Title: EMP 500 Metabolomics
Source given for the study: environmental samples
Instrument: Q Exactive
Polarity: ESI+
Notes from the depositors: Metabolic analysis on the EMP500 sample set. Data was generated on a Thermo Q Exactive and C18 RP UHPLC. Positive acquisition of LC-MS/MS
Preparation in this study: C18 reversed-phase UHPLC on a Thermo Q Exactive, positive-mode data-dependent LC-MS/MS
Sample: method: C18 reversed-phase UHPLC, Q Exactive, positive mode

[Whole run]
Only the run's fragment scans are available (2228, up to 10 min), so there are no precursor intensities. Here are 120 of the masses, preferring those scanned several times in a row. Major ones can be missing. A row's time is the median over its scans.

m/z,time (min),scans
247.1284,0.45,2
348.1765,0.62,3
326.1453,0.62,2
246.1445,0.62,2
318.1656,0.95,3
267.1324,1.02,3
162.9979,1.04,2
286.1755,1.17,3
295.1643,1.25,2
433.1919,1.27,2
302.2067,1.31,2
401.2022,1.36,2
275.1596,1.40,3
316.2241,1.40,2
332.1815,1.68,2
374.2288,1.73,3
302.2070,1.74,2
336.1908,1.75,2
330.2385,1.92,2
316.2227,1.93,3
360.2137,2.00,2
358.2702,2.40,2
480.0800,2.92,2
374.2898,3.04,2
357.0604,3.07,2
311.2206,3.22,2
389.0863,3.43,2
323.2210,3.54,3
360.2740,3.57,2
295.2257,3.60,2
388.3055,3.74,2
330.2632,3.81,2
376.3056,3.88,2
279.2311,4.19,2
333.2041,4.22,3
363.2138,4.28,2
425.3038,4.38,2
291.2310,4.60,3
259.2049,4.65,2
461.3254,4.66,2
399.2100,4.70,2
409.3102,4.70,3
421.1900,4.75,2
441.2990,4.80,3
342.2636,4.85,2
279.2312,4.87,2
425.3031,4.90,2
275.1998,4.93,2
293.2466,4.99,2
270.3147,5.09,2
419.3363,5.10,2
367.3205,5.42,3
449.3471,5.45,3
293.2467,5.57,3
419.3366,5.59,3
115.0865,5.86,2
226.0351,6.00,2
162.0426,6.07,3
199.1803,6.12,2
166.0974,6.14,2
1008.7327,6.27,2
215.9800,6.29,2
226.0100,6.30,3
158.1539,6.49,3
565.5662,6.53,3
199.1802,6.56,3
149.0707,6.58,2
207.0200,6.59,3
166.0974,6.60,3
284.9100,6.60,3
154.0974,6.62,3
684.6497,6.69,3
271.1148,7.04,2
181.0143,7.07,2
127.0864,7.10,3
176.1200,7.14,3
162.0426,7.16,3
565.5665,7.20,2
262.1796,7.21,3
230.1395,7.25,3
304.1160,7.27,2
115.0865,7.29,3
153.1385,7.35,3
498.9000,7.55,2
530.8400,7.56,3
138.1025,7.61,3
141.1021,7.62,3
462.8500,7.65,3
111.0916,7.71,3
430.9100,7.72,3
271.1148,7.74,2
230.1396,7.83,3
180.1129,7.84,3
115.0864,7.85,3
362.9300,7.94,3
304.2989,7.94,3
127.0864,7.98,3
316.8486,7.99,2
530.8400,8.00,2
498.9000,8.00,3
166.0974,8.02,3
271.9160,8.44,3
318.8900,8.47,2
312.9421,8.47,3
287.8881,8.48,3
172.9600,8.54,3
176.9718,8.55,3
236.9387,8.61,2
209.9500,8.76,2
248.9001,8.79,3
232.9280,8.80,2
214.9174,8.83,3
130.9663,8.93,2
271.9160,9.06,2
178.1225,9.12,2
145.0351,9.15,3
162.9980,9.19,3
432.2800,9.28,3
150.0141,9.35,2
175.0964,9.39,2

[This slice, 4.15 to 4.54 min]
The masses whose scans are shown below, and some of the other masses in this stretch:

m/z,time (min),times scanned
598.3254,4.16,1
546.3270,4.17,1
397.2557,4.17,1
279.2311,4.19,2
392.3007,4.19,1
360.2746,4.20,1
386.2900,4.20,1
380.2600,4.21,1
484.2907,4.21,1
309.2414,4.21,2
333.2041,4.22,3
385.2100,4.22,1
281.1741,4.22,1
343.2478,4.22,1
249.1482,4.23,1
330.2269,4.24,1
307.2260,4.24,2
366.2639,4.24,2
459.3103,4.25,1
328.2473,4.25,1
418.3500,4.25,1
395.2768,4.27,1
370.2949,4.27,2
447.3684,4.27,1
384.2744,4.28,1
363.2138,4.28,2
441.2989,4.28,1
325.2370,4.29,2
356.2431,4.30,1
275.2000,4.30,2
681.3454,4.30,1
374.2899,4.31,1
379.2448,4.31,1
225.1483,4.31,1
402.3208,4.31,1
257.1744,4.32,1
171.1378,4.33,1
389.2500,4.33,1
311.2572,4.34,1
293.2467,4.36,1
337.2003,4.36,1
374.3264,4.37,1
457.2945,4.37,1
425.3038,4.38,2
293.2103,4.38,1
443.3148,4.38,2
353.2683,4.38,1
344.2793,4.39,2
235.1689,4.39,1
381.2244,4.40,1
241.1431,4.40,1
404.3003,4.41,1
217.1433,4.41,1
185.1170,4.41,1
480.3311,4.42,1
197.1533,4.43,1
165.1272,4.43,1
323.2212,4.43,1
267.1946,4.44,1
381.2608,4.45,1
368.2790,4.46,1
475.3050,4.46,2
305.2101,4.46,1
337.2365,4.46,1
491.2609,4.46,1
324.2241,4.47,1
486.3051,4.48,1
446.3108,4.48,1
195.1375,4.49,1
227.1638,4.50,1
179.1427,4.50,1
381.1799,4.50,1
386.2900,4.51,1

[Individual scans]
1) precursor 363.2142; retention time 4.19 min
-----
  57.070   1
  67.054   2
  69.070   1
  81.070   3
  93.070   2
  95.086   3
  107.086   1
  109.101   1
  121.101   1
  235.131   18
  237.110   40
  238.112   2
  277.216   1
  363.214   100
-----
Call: Likely formula C19H32O5 ([M+Na]+, ion C19H32NaO5+). (p = 0.83).
Peaks:
67.054 C5H7+
81.070 C6H9+
93.070 C7H9+
95.086 C7H11+
235.131 C12H20NaO3+
237.110 C11H18NaO4+
363.214 precursor

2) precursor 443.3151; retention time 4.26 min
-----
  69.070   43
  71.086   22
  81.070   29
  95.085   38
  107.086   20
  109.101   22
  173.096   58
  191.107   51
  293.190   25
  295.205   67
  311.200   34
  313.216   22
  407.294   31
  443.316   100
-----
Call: The ion is C28H43O4+. (p = 0.91).
Peaks:
69.070 C5H9+
71.086 C5H11+
81.070 C6H9+
95.085 C7H11+
107.086 C8H11+
109.101 C8H13+
173.096 C12H13O+
191.107 C12H15O2+
295.205 C21H27O+
311.200 C21H27O2+
313.216 C21H29O2+
407.294 C28H39O2+
443.316 precursor

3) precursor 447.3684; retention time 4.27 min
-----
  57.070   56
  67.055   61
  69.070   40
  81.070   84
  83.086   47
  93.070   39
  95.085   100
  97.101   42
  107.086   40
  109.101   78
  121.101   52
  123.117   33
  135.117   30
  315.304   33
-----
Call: Best ion formula, uncertain: C25H51O6+. (p = 0.56).
Peaks:
57.070 C4H9+
67.055 C5H7+
69.070 C5H9+
81.070 C6H9+
83.086 C6H11+
93.070 C7H9+
95.085 C7H11+
97.101 C7H13+
107.086 C8H11+
109.101 C8H13+
121.101 C9H13+
123.117 C9H15+
135.117 C10H15+
315.304 C23H39+

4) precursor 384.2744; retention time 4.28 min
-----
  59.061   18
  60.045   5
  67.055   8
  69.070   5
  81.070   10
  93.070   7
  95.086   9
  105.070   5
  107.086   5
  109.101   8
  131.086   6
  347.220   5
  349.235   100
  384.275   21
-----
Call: Best ion formula, uncertain: C21H38NO5+.

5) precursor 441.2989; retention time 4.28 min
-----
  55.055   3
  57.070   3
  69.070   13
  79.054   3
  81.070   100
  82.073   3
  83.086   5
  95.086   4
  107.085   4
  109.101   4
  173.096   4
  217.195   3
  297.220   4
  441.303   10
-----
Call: The ion is C28H41O4+. A better scan would help confirm this. (p = 0.96).
Peaks:
69.070 C5H9+
81.070 C6H9+
83.086 C6H11+
95.086 C7H11+
107.085 C8H11+
297.220 C21H29O+
441.303 precursor

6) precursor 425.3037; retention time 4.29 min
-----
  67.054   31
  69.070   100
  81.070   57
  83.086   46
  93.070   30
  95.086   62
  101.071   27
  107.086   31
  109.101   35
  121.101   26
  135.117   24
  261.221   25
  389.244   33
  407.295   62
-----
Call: The ion is C28H41O3+. (p = 0.92).
Peaks:
67.054 C5H7+
69.070 C5H9+
81.070 C6H9+
83.086 C6H11+
93.070 C7H9+
95.086 C7H11+
107.086 C8H11+
109.101 C8H13+
121.101 C9H13+
135.117 C10H15+
261.221 C18H29O+
407.295 C28H39O2+

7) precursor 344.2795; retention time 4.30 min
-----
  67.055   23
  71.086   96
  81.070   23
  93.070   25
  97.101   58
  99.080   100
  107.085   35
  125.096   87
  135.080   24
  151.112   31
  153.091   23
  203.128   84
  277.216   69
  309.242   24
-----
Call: The ion is C19H38NO4+. (p = 0.97). Class: Fatty Acyls.
Peaks:
67.055 C5H7+
71.086 C5H11+
81.070 C6H9+
93.070 C7H9+
97.101 C7H13+
99.080 C6H11O+
107.085 C8H11+
125.096 C8H13O+
135.080 C9H11O+
151.112 C10H15O+
153.091 C9H13O2+
203.128 C10H19O4+
277.216 C18H29O2+
309.242 C19H33O3+

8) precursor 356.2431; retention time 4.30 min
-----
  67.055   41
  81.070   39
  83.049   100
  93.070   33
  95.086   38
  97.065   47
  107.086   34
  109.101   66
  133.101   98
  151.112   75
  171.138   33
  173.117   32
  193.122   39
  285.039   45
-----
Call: Likely formula C19H30O5 ([M+NH4]+, ion C19H34NO5+). (p = 0.94).
Peaks:
67.055 C5H7+
81.070 C6H9+
83.049 C5H7O+
93.070 C7H9+
95.086 C7H11+
97.065 C6H9O+
107.086 C8H11+
109.101 C8H13+
133.101 C10H13+
151.112 C10H15O+
171.138 C10H19O2+
173.117 C9H17O3+
193.122 C12H17O2+

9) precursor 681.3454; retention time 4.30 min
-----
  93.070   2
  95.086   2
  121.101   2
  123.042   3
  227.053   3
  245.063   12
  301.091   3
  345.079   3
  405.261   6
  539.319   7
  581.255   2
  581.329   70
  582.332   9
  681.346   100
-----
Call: Likely formula C33H54O13 ([M+Na]+, ion C33H54NaO13+). (p = 0.88).
Peaks:
245.063 C8H14NaO7+
345.079 C12H18NaO10+
681.346 precursor

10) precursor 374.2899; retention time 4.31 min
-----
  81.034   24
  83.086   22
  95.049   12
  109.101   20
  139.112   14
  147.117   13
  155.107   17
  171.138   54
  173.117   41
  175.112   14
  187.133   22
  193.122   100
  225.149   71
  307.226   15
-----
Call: Likely formula C20H36O5 ([M+NH4]+, ion C20H40NO5+). (p = 0.97).
Peaks:
81.034 C5H5O+
83.086 C6H11+
95.049 C6H7O+
109.101 C8H13+
139.112 C9H15O+
147.117 C11H15+
155.107 C9H15O2+
171.138 C10H19O2+
173.117 C9H17O3+
175.112 C12H15O+
187.133 C10H19O3+
193.122 C12H17O2+
307.226 C19H31O3+

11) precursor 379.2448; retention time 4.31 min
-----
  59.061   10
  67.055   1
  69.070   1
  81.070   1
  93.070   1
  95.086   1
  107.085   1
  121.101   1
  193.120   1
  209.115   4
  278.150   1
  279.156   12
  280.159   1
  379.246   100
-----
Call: Appears at about the same time as scan 10, and the two masses fit one molecule, C20H36O5, as [M+NH4]+ there and [M+Na]+ here. That would make the ion C20H36NaO5+.
Peaks:
67.055 C5H7+
69.070 C5H9+
81.070 C6H9+
93.070 C7H9+
95.086 C7H11+
107.085 C8H11+
121.101 C9H13+
193.120 C10H18NaO2+
209.115 C10H18NaO3+
279.156 C14H24NaO4+
379.246 precursor

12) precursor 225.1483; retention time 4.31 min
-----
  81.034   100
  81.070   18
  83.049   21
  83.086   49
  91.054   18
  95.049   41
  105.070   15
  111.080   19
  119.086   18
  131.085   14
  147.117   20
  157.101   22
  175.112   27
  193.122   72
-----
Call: The ion is C13H21O3+. (p = 1.00).
Peaks:
81.034 C5H5O+
81.070 C6H9+
83.049 C5H7O+
83.086 C6H11+
91.054 C7H7+
95.049 C6H7O+
105.070 C8H9+
111.080 C7H11O+
119.086 C9H11+
131.085 C10H11+
147.117 C11H15+
157.101 C12H13+
175.112 C12H15O+
193.122 C12H17O2+

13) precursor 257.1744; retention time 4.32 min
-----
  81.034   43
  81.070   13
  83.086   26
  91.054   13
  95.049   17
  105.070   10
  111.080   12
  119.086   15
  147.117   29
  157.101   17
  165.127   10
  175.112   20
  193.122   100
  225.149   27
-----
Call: Likely formula C14H24O4 ([M+H]+, ion C14H25O4+). (p = 0.92).
Peaks:
81.034 C5H5O+
81.070 C6H9+
83.086 C6H11+
91.054 C7H7+
95.049 C6H7O+
105.070 C8H9+
111.080 C7H11O+
119.086 C9H11+
147.117 C11H15+
157.101 C12H13+
165.127 C11H17O+
175.112 C12H15O+
193.122 C12H17O2+
225.149 C13H21O3+

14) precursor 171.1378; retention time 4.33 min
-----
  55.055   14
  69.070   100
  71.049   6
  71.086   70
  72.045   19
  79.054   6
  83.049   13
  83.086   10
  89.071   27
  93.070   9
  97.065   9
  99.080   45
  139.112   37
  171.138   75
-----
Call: The ion is C10H19O2+. (p = 1.00).
Peaks:
55.055 C4H7+
69.070 C5H9+
71.049 C4H7O+
71.086 C5H11+
79.054 C6H7+
83.049 C5H7O+
83.086 C6H11+
93.070 C7H9+
97.065 C6H9O+
99.080 C6H11O+
139.112 C9H15O+
171.138 precursor

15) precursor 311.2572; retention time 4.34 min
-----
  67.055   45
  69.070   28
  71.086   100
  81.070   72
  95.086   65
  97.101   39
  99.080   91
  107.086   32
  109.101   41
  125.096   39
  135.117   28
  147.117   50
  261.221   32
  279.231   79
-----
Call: A weak lead: FA 18:2;O methyl ester, C19H34O3, [M+H]+. (p = 0.66).
Peaks:
67.055 C5H7+
69.070 C5H9+
71.086 C5H11+
81.070 C6H9+
95.086 C7H11+
97.101 C7H13+
99.080 C6H11O+
107.086 C8H11+
109.101 C8H13+
125.096 C8H13O+
135.117 C10H15+
147.117 C11H15+
261.221 C18H29O+
279.231 C18H31O2+

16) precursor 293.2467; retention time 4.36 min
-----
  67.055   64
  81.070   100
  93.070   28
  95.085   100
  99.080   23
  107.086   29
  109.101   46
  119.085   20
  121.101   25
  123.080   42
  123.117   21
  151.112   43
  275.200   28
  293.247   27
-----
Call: Appears at about the same time as scan 15, and together they fit one molecule, C19H34O3, as [M+H]+ there and [M+H-H2O]+ here. Going by this scan only: A weak lead: FA 18:3 methyl ester, C19H32O2, [M+H]+. (p = 0.58).
Peaks:
67.055 C5H7+
81.070 C6H9+
93.070 C7H9+
95.085 C7H11+
99.080 C6H11O+
107.086 C8H11+
109.101 C8H13+
119.085 C9H11+
121.101 C9H13+
123.080 C8H11O+
123.117 C9H15+
151.112 C10H15O+
293.247 precursor

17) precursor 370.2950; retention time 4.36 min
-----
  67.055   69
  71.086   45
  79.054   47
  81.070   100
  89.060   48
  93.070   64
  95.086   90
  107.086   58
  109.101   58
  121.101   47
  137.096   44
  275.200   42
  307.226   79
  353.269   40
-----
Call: Likely formula C21H36O4 ([M+NH4]+, ion C21H40NO4+). (p = 0.82).
Peaks:
67.055 C5H7+
71.086 C5H11+
79.054 C6H7+
81.070 C6H9+
93.070 C7H9+
95.086 C7H11+
107.086 C8H11+
109.101 C8H13+
121.101 C9H13+
137.096 C9H13O+
275.200 C18H27O2+
307.226 C19H31O3+
353.269 C21H37O4+

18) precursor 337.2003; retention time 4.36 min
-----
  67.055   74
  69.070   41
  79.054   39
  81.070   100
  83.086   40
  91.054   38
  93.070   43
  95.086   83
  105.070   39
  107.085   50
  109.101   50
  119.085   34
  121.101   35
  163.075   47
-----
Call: Best ion formula, uncertain: C19H29O5+. This spectrum alone may not be enough to confirm it. (p = 0.65).
Peaks:
67.055 C5H7+
69.070 C5H9+
79.054 C6H7+
81.070 C6H9+
83.086 C6H11+
91.054 C7H7+
93.070 C7H9+
95.086 C7H11+
105.070 C8H9+
107.085 C8H11+
109.101 C8H13+
119.085 C9H11+
121.101 C9H13+
163.075 C10H11O2+

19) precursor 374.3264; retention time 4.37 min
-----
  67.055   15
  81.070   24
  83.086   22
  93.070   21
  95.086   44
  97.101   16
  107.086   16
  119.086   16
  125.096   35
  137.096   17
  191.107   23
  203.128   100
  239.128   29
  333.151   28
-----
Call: Likely formula C21H40O4 ([M+NH4]+, ion C21H44NO4+). (p = 0.92).
Peaks:
67.055 C5H7+
81.070 C6H9+
83.086 C6H11+
93.070 C7H9+
95.086 C7H11+
97.101 C7H13+
107.086 C8H11+
119.086 C9H11+
125.096 C8H13O+
137.096 C9H13O+
203.128 C10H19O4+

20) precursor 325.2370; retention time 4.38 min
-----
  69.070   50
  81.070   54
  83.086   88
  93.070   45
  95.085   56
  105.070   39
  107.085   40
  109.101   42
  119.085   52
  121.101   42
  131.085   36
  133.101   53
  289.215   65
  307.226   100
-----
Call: The ion is C19H33O4+. (p = 1.00).
Peaks:
69.070 C5H9+
81.070 C6H9+
83.086 C6H11+
93.070 C7H9+
95.085 C7H11+
105.070 C8H9+
107.085 C8H11+
109.101 C8H13+
119.085 C9H11+
121.101 C9H13+
131.085 C10H11+
133.101 C10H13+
289.215 C19H29O2+
307.226 C19H31O3+

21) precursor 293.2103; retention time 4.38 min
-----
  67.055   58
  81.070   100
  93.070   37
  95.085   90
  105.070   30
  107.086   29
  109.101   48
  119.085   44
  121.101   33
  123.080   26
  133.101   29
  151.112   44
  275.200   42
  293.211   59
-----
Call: The ion is C18H29O3+. (p = 1.00). Class: Fatty Acyls. May be an in-source fragment.
Peaks:
67.055 C5H7+
81.070 C6H9+
93.070 C7H9+
95.085 C7H11+
105.070 C8H9+
107.086 C8H11+
109.101 C8H13+
119.085 C9H11+
121.101 C9H13+
123.080 C8H11O+
133.101 C10H13+
151.112 C10H15O+
275.200 C18H27O2+
293.211 precursor

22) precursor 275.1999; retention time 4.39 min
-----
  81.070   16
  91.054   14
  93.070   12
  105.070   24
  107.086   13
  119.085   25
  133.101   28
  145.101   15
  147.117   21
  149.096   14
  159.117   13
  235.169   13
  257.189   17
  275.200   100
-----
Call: The ion is C18H27O2+. (p = 1.00). Class: Fatty Acyls. May be an in-source fragment.
Peaks:
81.070 C6H9+
91.054 C7H7+
93.070 C7H9+
105.070 C8H9+
107.086 C8H11+
119.085 C9H11+
133.101 C10H13+
145.101 C11H13+
147.117 C11H15+
149.096 C10H13O+
159.117 C12H15+
235.169 C15H23O2+
257.189 C18H25O+
275.200 precursor

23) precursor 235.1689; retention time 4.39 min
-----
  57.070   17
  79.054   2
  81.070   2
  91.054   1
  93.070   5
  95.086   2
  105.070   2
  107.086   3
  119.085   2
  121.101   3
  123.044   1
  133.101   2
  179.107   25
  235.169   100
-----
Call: The ion is C15H23O2+. (p = 1.00).
Peaks:
57.070 C4H9+
79.054 C6H7+
81.070 C6H9+
91.054 C7H7+
93.070 C7H9+
95.086 C7H11+
105.070 C8H9+
107.086 C8H11+
119.085 C9H11+
121.101 C9H13+
123.044 C7H7O2+
133.101 C10H13+
179.107 C11H15O2+
235.169 precursor

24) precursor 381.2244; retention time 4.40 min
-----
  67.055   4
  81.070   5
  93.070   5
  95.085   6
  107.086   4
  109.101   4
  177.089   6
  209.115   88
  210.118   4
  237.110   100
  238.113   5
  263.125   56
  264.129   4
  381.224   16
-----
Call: By mass alone: 95.085 C7H11+, 81.070 C6H9+. Formula candidates: C19H34NaO6+, score 0.18.

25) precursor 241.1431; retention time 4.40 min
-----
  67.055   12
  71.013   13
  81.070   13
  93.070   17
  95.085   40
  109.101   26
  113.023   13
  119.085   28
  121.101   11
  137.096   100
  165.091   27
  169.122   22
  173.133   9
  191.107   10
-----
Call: Likely formula C13H20O4 ([M+H]+, ion C13H21O4+). (p = 0.85).
Peaks:
67.055 C5H7+
71.013 C3H3O2+
81.070 C6H9+
93.070 C7H9+
95.085 C7H11+
109.101 C8H13+
113.023 C5H5O3+
119.085 C9H11+
121.101 C9H13+
137.096 C9H13O+
165.091 C10H13O2+
169.122 C10H17O2+
191.107 C12H15O2+

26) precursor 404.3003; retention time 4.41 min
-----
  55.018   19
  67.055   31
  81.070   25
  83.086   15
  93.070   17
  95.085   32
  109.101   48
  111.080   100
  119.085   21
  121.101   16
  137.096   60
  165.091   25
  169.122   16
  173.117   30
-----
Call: Best ion formula, uncertain: C21H42NO6+. (p = 0.90).
Peaks:
55.018 C3H3O+
67.055 C5H7+
81.070 C6H9+
83.086 C6H11+
93.070 C7H9+
95.085 C7H11+
109.101 C8H13+
111.080 C7H11O+
119.085 C9H11+
121.101 C9H13+
137.096 C9H13O+
165.091 C10H13O2+
169.122 C10H17O2+
173.117 C9H17O3+

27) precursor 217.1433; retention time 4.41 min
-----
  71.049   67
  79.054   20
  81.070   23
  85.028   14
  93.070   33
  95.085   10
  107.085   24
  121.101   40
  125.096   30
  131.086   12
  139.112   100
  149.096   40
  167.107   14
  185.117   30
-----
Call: Likely formula C11H20O4 ([M+H]+, ion C11H21O4+). (p = 0.95).
Peaks:
71.049 C4H7O+
79.054 C6H7+
81.070 C6H9+
85.028 C4H5O2+
93.070 C7H9+
95.085 C7H11+
107.085 C8H11+
121.101 C9H13+
125.096 C8H13O+
131.086 C10H11+
139.112 C9H15O+
149.096 C10H13O+
167.107 C10H15O2+
185.117 C10H17O3+

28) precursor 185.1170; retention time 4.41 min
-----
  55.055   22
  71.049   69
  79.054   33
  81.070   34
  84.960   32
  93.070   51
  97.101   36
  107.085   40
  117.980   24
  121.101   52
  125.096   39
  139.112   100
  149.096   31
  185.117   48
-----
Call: The ion is C10H17O3+. (p = 1.00).
Peaks:
55.055 C4H7+
71.049 C4H7O+
79.054 C6H7+
81.070 C6H9+
93.070 C7H9+
97.101 C7H13+
107.085 C8H11+
121.101 C9H13+
125.096 C8H13O+
139.112 C9H15O+
149.096 C10H13O+
185.117 precursor

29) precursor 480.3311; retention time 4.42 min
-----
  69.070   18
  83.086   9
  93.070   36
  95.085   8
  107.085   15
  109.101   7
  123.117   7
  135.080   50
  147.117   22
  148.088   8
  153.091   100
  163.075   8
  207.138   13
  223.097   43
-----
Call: Likely formula C27H42O6 ([M+NH4]+, ion C27H46NO6+). (p = 0.85).
Peaks:
69.070 C5H9+
83.086 C6H11+
93.070 C7H9+
95.085 C7H11+
107.085 C8H11+
109.101 C8H13+
123.117 C9H15+
135.080 C9H11O+
147.117 C11H15+
153.091 C9H13O2+
163.075 C10H11O2+
207.138 C13H19O2+
223.097 C12H15O4+

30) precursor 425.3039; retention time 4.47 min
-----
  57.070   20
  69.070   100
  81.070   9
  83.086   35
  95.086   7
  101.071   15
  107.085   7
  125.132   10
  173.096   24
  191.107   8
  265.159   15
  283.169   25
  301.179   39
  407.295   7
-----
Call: The ion is C28H41O3+. (p = 1.00).
Peaks:
57.070 C4H9+
69.070 C5H9+
81.070 C6H9+
83.086 C6H11+
95.086 C7H11+
107.085 C8H11+
125.132 C9H17+
173.096 C12H13O+
191.107 C12H15O2+
265.159 C19H21O+
283.169 C19H23O2+
301.179 C19H25O3+
407.295 C28H39O2+

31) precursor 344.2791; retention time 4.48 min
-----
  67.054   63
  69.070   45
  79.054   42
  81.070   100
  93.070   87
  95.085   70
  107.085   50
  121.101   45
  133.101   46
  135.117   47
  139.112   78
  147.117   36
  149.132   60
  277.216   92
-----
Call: The ion is C19H38NO4+. (p = 1.00). Class: Fatty Acyls.
Peaks:
67.054 C5H7+
69.070 C5H9+
79.054 C6H7+
81.070 C6H9+
93.070 C7H9+
95.085 C7H11+
107.085 C8H11+
121.101 C9H13+
133.101 C10H13+
135.117 C10H15+
139.112 C9H15O+
147.117 C11H15+
149.132 C11H17+
277.216 C18H29O2+

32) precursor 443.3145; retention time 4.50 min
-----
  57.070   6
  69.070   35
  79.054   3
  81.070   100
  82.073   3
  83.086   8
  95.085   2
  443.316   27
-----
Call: The ion is C28H43O4+. (p = 1.00).
Peaks:
57.070 C4H9+
69.070 C5H9+
81.070 C6H9+
83.086 C6H11+
443.316 precursor

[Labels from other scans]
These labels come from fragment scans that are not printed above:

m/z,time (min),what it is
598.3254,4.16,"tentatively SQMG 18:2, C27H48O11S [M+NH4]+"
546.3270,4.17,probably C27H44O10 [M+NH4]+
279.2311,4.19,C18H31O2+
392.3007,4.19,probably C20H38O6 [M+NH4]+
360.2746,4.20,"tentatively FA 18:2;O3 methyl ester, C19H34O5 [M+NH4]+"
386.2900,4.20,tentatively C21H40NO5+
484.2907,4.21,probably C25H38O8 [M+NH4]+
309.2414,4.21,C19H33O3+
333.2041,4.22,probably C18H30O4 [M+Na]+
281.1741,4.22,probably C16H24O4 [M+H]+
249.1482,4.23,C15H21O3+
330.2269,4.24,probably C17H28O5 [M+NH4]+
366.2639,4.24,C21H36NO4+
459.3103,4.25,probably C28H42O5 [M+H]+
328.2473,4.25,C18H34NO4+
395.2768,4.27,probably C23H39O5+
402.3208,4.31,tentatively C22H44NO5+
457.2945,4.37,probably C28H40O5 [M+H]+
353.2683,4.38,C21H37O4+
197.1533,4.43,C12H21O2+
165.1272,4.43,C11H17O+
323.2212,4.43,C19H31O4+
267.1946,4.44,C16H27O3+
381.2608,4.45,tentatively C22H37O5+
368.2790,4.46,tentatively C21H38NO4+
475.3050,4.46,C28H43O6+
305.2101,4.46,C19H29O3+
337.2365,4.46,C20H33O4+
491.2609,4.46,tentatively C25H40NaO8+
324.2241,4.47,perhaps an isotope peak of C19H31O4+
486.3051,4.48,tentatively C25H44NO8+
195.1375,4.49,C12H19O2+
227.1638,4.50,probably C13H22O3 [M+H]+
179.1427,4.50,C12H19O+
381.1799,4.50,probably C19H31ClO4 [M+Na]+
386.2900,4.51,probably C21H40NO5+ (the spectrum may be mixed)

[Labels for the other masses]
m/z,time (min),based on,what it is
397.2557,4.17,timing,probably [M+Na]+ of the molecule that gives 392.3007 (C20H38O6)
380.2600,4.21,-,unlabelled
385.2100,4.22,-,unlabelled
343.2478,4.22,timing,probably [M+H]+ of the molecule that gives 360.2746 (tentatively FA 18:2;O3 methyl ester)
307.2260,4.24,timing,probably [M+H-2H2O]+ of the molecule that gives 360.2746 (tentatively FA 18:2;O3 methyl ester)
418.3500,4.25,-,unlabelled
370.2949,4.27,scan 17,probably C21H36O4 [M+NH4]+
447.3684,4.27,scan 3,tentatively C25H51O6+
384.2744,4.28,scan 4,tentatively C21H38NO5+
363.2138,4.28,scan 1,probably C19H32O5 [M+Na]+
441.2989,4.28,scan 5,probably C28H41O4+
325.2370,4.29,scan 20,C19H33O4+
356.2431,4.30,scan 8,probably C19H30O5 [M+NH4]+
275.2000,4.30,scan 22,C18H27O2+
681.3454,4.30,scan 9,probably C33H54O13 [M+Na]+
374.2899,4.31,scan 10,probably C20H36O5 [M+NH4]+
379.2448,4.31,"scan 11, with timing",probably [M+Na]+ of the molecule that gives 374.2899 (C20H36O5)
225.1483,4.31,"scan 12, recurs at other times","C13H21O3+ (perhaps background, or a peak's tail)"
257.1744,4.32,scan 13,probably C14H24O4 [M+H]+
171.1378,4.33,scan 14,C10H19O2+
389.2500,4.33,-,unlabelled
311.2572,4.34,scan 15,"tentatively FA 18:2;O methyl ester, C19H34O3 [M+H]+"
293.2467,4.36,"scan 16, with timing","tentatively FA 18:3 methyl ester, C19H32O2 [M+H]+, though it may just be [M+H-H2O]+ of the molecule that gives 311.2572 (tentatively FA 18:2;O methyl ester)"
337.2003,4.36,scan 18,tentatively C19H29O5+
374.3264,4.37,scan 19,probably C21H40O4 [M+NH4]+
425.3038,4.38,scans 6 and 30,C28H41O3+
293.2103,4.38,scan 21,C18H29O3+
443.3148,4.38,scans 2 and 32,C28H43O4+
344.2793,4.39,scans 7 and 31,C19H38NO4+
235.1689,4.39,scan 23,C15H23O2+
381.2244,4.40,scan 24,unlabelled
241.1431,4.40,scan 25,probably C13H20O4 [M+H]+
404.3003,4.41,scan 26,tentatively C21H42NO6+
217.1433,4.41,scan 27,probably C11H20O4 [M+H]+
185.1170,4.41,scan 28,C10H17O3+
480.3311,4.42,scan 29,probably C27H42O6 [M+NH4]+
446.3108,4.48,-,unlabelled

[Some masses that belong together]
- At 4.19 min, 2 masses probably come from one molecule, C20H38O6: 392.3007 [M+NH4]+ and 397.2557 [M+Na]+.
- At 4.20 min, 3 masses probably come from one molecule, tentatively FA 18:2;O3 methyl ester (C19H34O5): 360.2746 [M+NH4]+, 343.2478 [M+H]+ and 307.2260 [M+H-2H2O]+.
- At 4.31 min, 2 masses probably come from one molecule, C20H36O5: 374.2899 [M+NH4]+ and 379.2448 [M+Na]+.